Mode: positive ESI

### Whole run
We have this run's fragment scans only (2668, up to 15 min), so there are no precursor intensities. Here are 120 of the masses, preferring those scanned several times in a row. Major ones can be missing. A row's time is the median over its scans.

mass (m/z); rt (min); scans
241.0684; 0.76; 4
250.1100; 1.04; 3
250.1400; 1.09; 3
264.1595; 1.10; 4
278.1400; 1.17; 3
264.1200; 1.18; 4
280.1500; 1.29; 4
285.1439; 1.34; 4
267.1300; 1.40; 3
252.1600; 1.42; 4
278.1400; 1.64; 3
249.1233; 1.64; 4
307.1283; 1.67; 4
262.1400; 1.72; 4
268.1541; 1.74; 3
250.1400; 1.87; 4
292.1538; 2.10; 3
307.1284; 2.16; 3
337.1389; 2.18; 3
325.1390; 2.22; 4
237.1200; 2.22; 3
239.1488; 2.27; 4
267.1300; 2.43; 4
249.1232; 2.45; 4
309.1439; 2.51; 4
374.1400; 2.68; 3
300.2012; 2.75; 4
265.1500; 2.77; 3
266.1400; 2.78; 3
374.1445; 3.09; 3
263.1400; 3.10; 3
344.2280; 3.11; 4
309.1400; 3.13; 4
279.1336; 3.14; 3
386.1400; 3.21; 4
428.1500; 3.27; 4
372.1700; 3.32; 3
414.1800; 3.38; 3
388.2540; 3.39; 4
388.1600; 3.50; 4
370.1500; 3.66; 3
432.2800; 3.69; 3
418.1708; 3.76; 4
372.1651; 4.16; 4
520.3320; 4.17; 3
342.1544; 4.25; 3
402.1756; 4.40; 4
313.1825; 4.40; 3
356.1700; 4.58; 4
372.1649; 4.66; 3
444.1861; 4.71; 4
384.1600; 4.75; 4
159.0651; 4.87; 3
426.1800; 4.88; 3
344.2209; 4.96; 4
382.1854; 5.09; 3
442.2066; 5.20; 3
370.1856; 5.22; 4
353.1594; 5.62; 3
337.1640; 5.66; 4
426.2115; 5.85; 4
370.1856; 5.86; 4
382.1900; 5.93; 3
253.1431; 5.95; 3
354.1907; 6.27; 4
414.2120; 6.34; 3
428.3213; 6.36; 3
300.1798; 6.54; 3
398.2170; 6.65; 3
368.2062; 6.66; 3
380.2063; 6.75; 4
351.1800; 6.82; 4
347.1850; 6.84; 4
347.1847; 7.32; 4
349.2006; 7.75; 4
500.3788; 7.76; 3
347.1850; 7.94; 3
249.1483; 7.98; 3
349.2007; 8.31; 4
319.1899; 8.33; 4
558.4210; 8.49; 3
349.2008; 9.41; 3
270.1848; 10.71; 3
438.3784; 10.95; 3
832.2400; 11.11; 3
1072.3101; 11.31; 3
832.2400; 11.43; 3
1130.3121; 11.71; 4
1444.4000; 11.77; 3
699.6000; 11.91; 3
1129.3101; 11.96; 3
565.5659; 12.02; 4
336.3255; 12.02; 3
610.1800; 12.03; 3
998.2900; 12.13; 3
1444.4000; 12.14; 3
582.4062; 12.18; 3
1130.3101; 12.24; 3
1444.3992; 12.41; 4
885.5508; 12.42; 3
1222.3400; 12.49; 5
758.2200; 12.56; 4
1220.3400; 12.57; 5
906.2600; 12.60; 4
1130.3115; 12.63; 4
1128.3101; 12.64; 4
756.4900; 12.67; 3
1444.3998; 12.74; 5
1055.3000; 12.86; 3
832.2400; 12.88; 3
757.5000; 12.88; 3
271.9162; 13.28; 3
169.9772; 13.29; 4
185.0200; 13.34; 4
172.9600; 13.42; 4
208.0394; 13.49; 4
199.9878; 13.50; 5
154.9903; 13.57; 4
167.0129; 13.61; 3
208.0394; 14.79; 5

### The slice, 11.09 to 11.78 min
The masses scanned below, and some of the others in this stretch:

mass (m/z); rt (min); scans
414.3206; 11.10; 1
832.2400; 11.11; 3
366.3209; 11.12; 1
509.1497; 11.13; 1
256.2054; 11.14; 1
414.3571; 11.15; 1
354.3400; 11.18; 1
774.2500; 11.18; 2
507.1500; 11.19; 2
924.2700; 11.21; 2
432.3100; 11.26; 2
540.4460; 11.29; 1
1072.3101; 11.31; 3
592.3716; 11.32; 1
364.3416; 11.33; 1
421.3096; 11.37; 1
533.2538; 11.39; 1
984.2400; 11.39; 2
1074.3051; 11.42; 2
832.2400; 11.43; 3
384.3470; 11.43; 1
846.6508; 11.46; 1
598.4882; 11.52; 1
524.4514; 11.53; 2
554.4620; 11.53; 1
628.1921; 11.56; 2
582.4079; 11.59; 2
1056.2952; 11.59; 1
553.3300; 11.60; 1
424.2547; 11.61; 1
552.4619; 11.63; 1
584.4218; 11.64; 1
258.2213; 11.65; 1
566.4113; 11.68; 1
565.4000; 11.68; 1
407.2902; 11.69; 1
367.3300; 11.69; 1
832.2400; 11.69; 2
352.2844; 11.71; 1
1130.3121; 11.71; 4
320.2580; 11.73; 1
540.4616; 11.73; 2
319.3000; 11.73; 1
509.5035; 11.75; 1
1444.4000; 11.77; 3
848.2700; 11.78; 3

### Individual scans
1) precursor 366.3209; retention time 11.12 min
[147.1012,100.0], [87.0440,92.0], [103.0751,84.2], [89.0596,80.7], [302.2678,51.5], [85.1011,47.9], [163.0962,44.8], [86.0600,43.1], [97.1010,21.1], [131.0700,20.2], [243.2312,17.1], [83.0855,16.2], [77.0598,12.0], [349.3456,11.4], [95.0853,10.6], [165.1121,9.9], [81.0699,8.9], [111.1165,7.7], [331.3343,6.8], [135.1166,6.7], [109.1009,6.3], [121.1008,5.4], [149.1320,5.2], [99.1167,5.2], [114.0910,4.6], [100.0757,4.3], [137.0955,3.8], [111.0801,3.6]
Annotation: The ion is C19H44NO5+. (p = 0.96). Class: Organooxygen compounds.
Peak assignments: 77.0598: C3H9O2+; 81.0699: C6H9+; 83.0855: C6H11+; 85.1011: C6H13+; 87.0440: C4H7O2+; 95.0853: C7H11+; 97.1010: C7H13+; 99.1167: C7H15+; 103.0751: C5H11O2+; 109.1009: C8H13+; 111.1165: C8H15+; 121.1008: C9H13+; 131.0700: C6H11O3+; 135.1166: C10H15+; 147.1012: C7H15O3+; 149.1320: C11H17+; 163.0962: C7H15O4+; 165.1121: C7H17O4+; 302.2678: C17H36NO3+

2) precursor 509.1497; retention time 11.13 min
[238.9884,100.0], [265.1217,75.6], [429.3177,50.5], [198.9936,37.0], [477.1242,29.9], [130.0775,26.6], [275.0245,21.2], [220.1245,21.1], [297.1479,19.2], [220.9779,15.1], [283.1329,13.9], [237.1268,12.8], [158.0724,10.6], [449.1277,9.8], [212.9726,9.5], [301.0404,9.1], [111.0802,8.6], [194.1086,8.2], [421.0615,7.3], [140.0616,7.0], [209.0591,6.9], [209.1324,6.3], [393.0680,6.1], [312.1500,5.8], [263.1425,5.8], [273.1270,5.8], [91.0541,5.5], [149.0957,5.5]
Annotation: Likely calcium adduct ion: CaC15H32N3O12Na+. (p = 0.51)

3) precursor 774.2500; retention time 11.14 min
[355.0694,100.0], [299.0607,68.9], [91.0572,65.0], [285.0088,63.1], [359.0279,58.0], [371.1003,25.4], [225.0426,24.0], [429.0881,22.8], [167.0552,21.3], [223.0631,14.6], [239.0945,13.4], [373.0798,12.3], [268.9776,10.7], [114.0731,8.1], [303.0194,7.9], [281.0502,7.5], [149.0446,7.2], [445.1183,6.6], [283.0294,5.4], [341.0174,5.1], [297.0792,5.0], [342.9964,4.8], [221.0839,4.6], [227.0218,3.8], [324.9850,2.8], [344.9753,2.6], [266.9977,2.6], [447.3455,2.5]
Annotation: Reads as siloxane background ion. (p = 0.95)

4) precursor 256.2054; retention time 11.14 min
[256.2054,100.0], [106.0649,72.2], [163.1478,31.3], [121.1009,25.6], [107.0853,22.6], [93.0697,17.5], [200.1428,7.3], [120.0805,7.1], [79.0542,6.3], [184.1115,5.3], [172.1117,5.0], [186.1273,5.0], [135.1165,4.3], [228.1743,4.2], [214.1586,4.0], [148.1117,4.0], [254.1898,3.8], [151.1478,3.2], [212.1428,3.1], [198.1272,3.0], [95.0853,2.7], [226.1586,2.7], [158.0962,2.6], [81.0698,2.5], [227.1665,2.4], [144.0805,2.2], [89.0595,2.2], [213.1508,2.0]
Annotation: C18H26N+; most likely C18H25N as [M+H]+. No structure assigned. (p = 0.71).
Peak assignments: 79.0542: C6H7+; 93.0697: C7H9+; 106.0649: C7H8N+; 107.0853: C8H11+; 120.0805: C8H10N+; 121.1009: C9H13+; 135.1165: C10H15+; 148.1117: C10H14N+; 151.1478: C11H19+; 163.1478: C12H19+ loss of C6H7N; 172.1117: C12H14N+ loss of C6H12; 184.1115: C13H14N+ loss of C5H12; 186.1273: C13H16N+ loss of C5H10; 198.1272: C14H16N+ loss of C4H10; 200.1428: C14H18N+ loss of C4H8; 212.1428: C15H18N+ loss of C3H8; 214.1586: C15H20N+ loss of C3H6; 228.1743: C16H22N+ loss of C2H4; 256.2054: C18H26N+ (precursor)
Candidates for C18H25N [M+H]+, with the chance of each: 3,5-diethyl-1-phenyl-2-propyl-2H-pyridine, CCCC1C(CC)=CC(CC)=CN1c1ccccc1 0.29; other 0.71

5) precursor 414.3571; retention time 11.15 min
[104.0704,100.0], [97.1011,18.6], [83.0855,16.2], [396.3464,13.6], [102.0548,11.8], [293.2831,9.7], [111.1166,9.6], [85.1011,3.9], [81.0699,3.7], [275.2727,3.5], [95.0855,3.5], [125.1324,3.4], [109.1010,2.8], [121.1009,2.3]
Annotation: The ion is C24H48NO4+. (p = 1.00). Class: Carboxylic acids and derivatives.
Peak assignments: 83.0855: C6H11+; 97.1011: C7H13+; 102.0548: C4H8NO2+; 104.0704: C4H10NO2+; 111.1166: C8H15+; 293.2831: C20H37O+; 396.3464: C24H46NO3+ loss of H2O

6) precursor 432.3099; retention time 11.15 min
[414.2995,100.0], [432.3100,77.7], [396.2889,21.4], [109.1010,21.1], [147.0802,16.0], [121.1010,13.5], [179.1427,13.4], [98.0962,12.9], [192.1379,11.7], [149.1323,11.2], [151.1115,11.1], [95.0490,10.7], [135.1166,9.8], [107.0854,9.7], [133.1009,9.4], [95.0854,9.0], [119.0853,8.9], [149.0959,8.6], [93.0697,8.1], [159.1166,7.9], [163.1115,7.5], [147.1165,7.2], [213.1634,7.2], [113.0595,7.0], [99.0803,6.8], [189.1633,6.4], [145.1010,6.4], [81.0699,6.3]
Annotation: The ion is C26H42NO4+. (p = 1.00).
Peak assignments: 81.0699: C6H9+; 93.0697: C7H9+; 95.0490: C6H7O+; 95.0854: C7H11+; 98.0962: C6H12N+; 99.0803: C6H11O+; 107.0854: C8H11+; 109.1010: C8H13+; 113.0595: C6H9O2+; 119.0853: C9H11+; 121.1010: C9H13+; 133.1009: C10H13+; 135.1166: C10H15+; 147.0802: C10H11O+; 147.1165: C11H15+; 149.0959: C10H13O+; 149.1323: C11H17+; 151.1115: C10H15O+; 159.1166: C12H15+; 163.1115: C11H15O+; 179.1427: C12H19O+; 189.1633: C14H21+; 192.1379: C12H18NO+; 213.1634: C16H21+; 396.2889: C26H38NO2+ loss of 2 H2O; 414.2995: C26H40NO3+ loss of H2O; 432.3100: C26H42NO4+ (precursor)

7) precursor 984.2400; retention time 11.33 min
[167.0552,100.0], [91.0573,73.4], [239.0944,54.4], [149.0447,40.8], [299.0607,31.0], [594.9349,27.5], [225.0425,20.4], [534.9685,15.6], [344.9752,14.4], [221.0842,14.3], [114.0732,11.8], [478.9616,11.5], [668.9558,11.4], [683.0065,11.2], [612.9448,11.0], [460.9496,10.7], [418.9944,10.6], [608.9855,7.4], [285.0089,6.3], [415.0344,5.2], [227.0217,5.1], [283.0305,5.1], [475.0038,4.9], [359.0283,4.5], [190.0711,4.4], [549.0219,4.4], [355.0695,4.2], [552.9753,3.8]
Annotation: Reads as siloxane background ion. (p = 0.95)

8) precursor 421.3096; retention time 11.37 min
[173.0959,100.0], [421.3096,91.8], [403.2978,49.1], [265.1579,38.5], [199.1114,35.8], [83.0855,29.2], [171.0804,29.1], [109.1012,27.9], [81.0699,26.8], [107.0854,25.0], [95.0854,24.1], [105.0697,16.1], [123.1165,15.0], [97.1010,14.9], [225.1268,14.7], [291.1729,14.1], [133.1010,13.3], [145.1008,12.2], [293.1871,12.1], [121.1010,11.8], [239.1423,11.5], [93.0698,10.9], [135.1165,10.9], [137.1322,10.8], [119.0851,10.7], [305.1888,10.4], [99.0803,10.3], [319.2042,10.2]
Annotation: The ion is C29H41O2+. (p = 0.94).
Peak assignments: 81.0699: C6H9+; 83.0855: C6H11+; 93.0698: C7H9+; 95.0854: C7H11+; 97.1010: C7H13+; 99.0803: C6H11O+; 105.0697: C8H9+; 107.0854: C8H11+; 109.1012: C8H13+; 119.0851: C9H11+; 121.1010: C9H13+; 123.1165: C9H15+; 133.1010: C10H13+; 135.1165: C10H15+; 137.1322: C10H17+; 171.0804: C12H11O+; 173.0959: C12H13O+; 199.1114: C14H15O+; 225.1268: C16H17O+; 239.1423: C17H19O+; 265.1579: C19H21O+; 291.1729: C21H23O+; 305.1888: C22H25O+; 319.2042: C23H27O+; 403.2978: C29H39O+ loss of H2O; 421.3096: C29H41O2+ (precursor)

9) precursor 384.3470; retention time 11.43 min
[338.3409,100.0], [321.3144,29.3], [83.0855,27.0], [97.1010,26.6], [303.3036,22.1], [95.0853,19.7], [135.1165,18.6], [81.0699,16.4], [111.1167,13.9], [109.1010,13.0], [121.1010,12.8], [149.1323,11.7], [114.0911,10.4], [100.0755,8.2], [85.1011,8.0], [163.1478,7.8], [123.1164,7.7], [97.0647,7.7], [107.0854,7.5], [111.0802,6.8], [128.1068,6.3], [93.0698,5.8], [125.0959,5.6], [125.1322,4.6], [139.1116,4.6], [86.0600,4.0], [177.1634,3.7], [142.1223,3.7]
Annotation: C23H46NO3+; most likely C23H45NO3 as [M+H]+. No structure assigned. (p = 0.98).
Peak assignments: 81.0699: C6H9+; 83.0855: C6H11+; 85.1011: C6H13+; 86.0600: C4H8NO+; 93.0698: C7H9+; 95.0853: C7H11+; 97.0647: C6H9O+; 97.1010: C7H13+; 100.0755: C5H10NO+; 107.0854: C8H11+; 109.1010: C8H13+; 111.0802: C7H11O+; 111.1167: C8H15+; 114.0911: C6H12NO+; 121.1010: C9H13+; 123.1164: C9H15+; 125.0959: C8H13O+; 125.1322: C9H17+; 128.1068: C7H14NO+; 135.1165: C10H15+; 139.1116: C9H15O+; 149.1323: C11H17+; 163.1478: C12H19+; 303.3036: C22H39+; 321.3144: C22H41O+ loss of CH5NO2; 338.3409: C22H44NO+ loss of CH2O2
Candidates for C23H45NO3 [M+H]+, with the chance of each: 23-amino-23-oxotricosanoic acid, NC(=O)CCCCCCCCCCCCCCCCCCCCCC(=O)O 0.14; other 0.86

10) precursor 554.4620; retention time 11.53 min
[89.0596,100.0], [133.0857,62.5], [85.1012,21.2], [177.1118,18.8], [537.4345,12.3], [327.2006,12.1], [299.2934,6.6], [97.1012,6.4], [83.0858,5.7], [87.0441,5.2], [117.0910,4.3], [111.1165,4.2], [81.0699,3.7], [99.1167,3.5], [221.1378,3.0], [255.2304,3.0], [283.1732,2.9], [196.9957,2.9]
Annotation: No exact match. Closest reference: Polidocanol, CCCCCCCCCCCCOCCOCCOCCOCCOCCOCCOCCOCCOCCO ([M+NH4]+ 600.4681), shifted by -46.0055 (-CH2O2). Likely C29H60O8, observed as [M+NH4]+. The link is tentative.
Peak assignments: 83.0858: C6H11+; 85.1012: C6H13+; 87.0441: C4H7O2+; 97.1012: C7H13+; 99.1167: C7H15+; 111.1165: C8H15+; 117.0910: C6H13O2+; 327.2006: C14H31O8+; 537.4345: C29H61O8+ loss of NH3

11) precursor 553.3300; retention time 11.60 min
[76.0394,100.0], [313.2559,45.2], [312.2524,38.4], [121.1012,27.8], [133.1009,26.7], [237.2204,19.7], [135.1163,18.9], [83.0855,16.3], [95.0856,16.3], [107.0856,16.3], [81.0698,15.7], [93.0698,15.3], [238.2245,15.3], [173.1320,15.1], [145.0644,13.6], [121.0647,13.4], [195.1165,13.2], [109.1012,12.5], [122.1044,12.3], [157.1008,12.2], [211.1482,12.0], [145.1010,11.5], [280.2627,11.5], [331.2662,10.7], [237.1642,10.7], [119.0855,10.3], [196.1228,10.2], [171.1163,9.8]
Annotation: By mass alone: 173.1320 C13H17+, 171.1163 C13H15+, 157.1008 C12H13+, 135.1163 C10H15+, 133.1009 C10H13+, 121.1012 C9H13+, 121.0647 C8H9O+, 119.0855 C9H11+, 109.1012 C8H13+, 107.0856 C8H11+, 95.0856 C7H11+, 93.0698 C7H9+, 83.0855 C6H11+, 81.0698 C6H9+, 76.0394 C2H6NO2+. Tentative formulas, best first: C29H49N2O6S+ 0.36.

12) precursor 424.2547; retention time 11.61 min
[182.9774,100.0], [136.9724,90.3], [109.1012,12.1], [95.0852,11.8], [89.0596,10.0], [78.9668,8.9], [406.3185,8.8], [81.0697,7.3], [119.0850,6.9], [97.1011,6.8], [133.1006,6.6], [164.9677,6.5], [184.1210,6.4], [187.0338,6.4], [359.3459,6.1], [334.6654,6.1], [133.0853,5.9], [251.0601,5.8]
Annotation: Tentative composition C20H42NO4S2+. (p = 0.51).
Peak assignments: 78.9668: CH3S2+; 81.0697: C6H9+; 95.0852: C7H11+; 97.1011: C7H13+; 109.1012: C8H13+; 119.0850: C9H11+; 133.1006: C10H13+; 136.9724: C3H5O2S2+; 164.9677: C4H5O3S2+; 182.9774: C4H7O4S2+

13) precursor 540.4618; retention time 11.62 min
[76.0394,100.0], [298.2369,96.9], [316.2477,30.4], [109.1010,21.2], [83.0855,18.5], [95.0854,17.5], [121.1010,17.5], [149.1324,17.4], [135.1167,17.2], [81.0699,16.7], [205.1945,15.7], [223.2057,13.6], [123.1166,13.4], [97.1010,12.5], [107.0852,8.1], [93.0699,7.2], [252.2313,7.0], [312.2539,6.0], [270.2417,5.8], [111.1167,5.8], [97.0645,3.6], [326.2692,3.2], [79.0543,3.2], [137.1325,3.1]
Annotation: The ion is C32H62NO5+. (p = 1.00). Class: Carboxylic acids and derivatives.
Peak assignments: 76.0394: C2H6NO2+; 81.0699: C6H9+; 83.0855: C6H11+; 93.0699: C7H9+; 95.0854: C7H11+; 97.1010: C7H13+; 107.0852: C8H11+; 109.1010: C8H13+; 111.1167: C8H15+; 121.1010: C9H13+; 123.1166: C9H15+; 135.1167: C10H15+; 149.1324: C11H17+; 205.1945: C15H25+; 223.2057: C15H27O+; 252.2313: C16H30NO+; 270.2417: C16H32NO2+; 298.2369: C17H32NO3+; 312.2539: C18H34NO3+; 316.2477: C17H34NO4+

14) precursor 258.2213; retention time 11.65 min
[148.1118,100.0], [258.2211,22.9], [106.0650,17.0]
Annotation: The ion is C18H28N+. (p = 1.00).
Peak assignments: 106.0650: C7H8N+; 148.1118: C10H14N+; 258.2211: C18H28N+ (precursor)

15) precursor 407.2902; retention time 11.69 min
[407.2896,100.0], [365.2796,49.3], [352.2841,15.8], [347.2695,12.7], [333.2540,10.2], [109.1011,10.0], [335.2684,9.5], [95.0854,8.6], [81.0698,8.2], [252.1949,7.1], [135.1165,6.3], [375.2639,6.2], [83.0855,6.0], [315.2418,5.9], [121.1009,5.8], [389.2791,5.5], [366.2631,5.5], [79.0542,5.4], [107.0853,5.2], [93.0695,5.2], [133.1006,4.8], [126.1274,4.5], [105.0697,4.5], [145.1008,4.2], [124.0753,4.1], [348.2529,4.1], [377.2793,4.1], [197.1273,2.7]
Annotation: The ion is C23H39N2O4+. (p = 0.92).
Peak assignments: 79.0542: C6H7+; 81.0698: C6H9+; 83.0855: C6H11+; 93.0695: C7H9+; 95.0854: C7H11+; 105.0697: C8H9+; 107.0853: C8H11+; 109.1011: C8H13+; 121.1009: C9H13+; 124.0753: C7H10NO+; 126.1274: C8H16N+; 133.1006: C10H13+; 135.1165: C10H15+; 197.1273: C10H17N2O2+; 252.1949: C15H26NO2+; 315.2418: C20H31N2O+ loss of C3H8O3; 333.2540: C20H33N2O2+ loss of C3H6O2; 335.2684: C20H35N2O2+ loss of C3H4O2; 347.2695: C21H35N2O2+ loss of C2H4O2; 348.2529: C21H34NO3+ loss of C2H5NO; 352.2841: C21H38NO3+ loss of C2HNO; 365.2796: C21H37N2O3+ loss of C2H2O; 366.2631: C21H36NO4+ loss of C2H3N; 375.2639: C22H35N2O3+ loss of CH4O; 377.2793: C22H37N2O3+ loss of CH2O; 389.2791: C23H37N2O3+ loss of H2O; 407.2896: C23H39N2O4+ (precursor)

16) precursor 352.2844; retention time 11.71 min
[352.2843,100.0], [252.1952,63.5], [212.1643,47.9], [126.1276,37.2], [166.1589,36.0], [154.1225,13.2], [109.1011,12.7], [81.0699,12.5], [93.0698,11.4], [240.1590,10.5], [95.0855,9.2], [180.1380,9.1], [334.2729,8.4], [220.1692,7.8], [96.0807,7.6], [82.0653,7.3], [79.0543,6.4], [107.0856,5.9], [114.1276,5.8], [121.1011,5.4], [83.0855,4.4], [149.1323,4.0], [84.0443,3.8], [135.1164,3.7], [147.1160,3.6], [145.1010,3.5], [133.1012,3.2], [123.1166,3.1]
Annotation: The ion is C21H38NO3+. (p = 0.99).
Peak assignments: 79.0543: C6H7+; 81.0699: C6H9+; 82.0653: C5H8N+; 83.0855: C6H11+; 84.0443: C4H6NO+; 93.0698: C7H9+; 95.0855: C7H11+; 96.0807: C6H10N+; 107.0856: C8H11+; 109.1011: C8H13+; 114.1276: C7H16N+; 121.1011: C9H13+; 123.1166: C9H15+; 126.1276: C8H16N+; 133.1012: C10H13+; 135.1164: C10H15+; 147.1160: C11H15+; 149.1323: C11H17+; 154.1225: C9H16NO+; 166.1589: C11H20N+; 180.1380: C11H18NO+; 212.1643: C12H22NO2+; 220.1692: C14H22NO+; 240.1590: C13H22NO3+; 252.1952: C15H26NO2+; 334.2729: C21H36NO2+ loss of H2O; 352.2843: C21H38NO3+ (precursor)

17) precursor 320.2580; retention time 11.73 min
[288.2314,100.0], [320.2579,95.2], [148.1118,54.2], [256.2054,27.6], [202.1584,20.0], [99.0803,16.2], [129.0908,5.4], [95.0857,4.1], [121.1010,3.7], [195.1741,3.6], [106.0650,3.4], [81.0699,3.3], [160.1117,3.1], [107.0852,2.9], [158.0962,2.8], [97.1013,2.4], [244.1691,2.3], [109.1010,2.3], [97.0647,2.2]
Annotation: The ion is C20H34NO2+. (p = 1.00).
Peak assignments: 95.0857: C7H11+; 99.0803: C6H11O+; 129.0908: C7H13O2+; 148.1118: C10H14N+; 202.1584: C14H20N+; 256.2054: C18H26N+; 288.2314: C19H30NO+ loss of CH4O; 320.2579: C20H34NO2+ (precursor)

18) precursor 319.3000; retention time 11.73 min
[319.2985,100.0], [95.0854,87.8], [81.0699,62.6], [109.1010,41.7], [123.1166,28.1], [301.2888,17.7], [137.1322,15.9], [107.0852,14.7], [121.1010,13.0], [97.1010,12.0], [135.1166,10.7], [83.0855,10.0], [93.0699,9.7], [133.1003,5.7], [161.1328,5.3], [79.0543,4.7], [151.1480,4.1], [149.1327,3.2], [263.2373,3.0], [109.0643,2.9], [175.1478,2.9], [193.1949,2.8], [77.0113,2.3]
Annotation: The ion is C22H39O+. (p = 1.00). Class: Fatty Acyls.
Peak assignments: 79.0543: C6H7+; 81.0699: C6H9+; 83.0855: C6H11+; 93.0699: C7H9+; 95.0854: C7H11+; 97.1010: C7H13+; 107.0852: C8H11+; 109.1010: C8H13+; 121.1010: C9H13+; 123.1166: C9H15+; 133.1003: C10H13+; 135.1166: C10H15+; 137.1322: C10H17+; 151.1480: C11H19+; 161.1328: C12H17+; 301.2888: C22H37+ loss of H2O; 319.2985: C22H39O+ (precursor)

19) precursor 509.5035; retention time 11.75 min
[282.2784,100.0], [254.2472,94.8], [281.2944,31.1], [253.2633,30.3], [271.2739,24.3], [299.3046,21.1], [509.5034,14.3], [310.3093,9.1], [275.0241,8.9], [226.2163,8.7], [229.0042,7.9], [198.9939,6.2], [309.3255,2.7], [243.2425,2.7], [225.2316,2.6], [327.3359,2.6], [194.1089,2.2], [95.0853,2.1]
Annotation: C32H65N2O2+; most likely C32H64N2O2 as [M+H]+. No structure assigned. (p = 0.93). Class: Fatty Acyls.
Peak assignments: 226.2163: C14H28NO+; 253.2633: C16H33N2+; 254.2472: C16H32NO+; 271.2739: C16H35N2O+; 281.2944: C18H37N2+; 282.2784: C18H36NO+; 299.3046: C18H39N2O+; 310.3093: C20H40NO+; 509.5034: C32H65N2O2+ (precursor)
Candidates for C32H64N2O2 [M+H]+, with the chance of each: N-[2-(tetradecanoylamino)ethyl]hexadecanamide, CCCCCCCCCCCCCCCC(=O)NCCNC(=O)CCCCCCCCCCCCC 0.50; other 0.50

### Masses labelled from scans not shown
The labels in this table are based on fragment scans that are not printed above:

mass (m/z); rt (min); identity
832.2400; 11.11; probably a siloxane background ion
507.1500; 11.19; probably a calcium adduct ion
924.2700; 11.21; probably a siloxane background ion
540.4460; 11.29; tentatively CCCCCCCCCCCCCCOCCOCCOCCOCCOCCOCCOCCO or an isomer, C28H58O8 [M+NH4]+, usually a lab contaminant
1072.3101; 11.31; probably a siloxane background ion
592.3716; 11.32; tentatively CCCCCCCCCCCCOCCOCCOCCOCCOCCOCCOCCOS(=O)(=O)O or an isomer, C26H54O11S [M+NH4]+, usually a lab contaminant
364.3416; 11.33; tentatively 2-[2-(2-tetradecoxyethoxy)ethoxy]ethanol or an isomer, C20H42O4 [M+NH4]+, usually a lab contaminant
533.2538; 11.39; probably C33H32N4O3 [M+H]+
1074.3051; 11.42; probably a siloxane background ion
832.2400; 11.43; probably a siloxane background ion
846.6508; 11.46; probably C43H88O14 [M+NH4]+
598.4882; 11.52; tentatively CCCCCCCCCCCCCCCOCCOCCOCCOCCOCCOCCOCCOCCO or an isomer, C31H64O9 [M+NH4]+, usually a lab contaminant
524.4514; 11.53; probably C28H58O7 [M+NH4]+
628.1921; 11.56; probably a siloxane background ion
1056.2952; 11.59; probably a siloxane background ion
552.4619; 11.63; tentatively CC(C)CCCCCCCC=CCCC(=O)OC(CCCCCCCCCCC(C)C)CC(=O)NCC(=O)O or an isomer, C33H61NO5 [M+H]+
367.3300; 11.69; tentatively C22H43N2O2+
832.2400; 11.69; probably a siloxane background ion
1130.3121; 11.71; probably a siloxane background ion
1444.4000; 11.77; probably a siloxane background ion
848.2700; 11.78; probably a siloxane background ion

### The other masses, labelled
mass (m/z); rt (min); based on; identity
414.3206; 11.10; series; likely an ethoxylated polymer, one of a series with steps of C2H4O
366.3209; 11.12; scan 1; C19H44NO5+, in a PEG-type series, so probably a contaminant
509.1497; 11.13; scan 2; probably a calcium adduct ion
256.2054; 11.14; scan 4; probably C18H25N [M+H]+
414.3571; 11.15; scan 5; C24H48NO4+
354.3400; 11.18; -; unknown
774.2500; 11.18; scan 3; probably a siloxane background ion
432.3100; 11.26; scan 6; C26H42NO4+
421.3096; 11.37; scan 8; C29H41O2+
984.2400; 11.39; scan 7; probably a siloxane background ion
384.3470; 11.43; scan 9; probably C23H45NO3 [M+H]+
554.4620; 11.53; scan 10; probably C29H60O8 [M+NH4]+, in a PEG-type series, so probably a contaminant
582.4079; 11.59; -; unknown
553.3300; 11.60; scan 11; unknown
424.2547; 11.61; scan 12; tentatively C20H42NO4S2+
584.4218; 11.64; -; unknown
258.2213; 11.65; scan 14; C18H28N+
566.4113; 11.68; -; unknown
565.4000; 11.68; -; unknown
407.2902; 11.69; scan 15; C23H39N2O4+
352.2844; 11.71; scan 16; C21H38NO3+
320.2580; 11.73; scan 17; C20H34NO2+
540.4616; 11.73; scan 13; C32H62NO5+
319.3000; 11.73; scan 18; C22H39O+
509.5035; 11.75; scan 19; probably C32H64N2O2 [M+H]+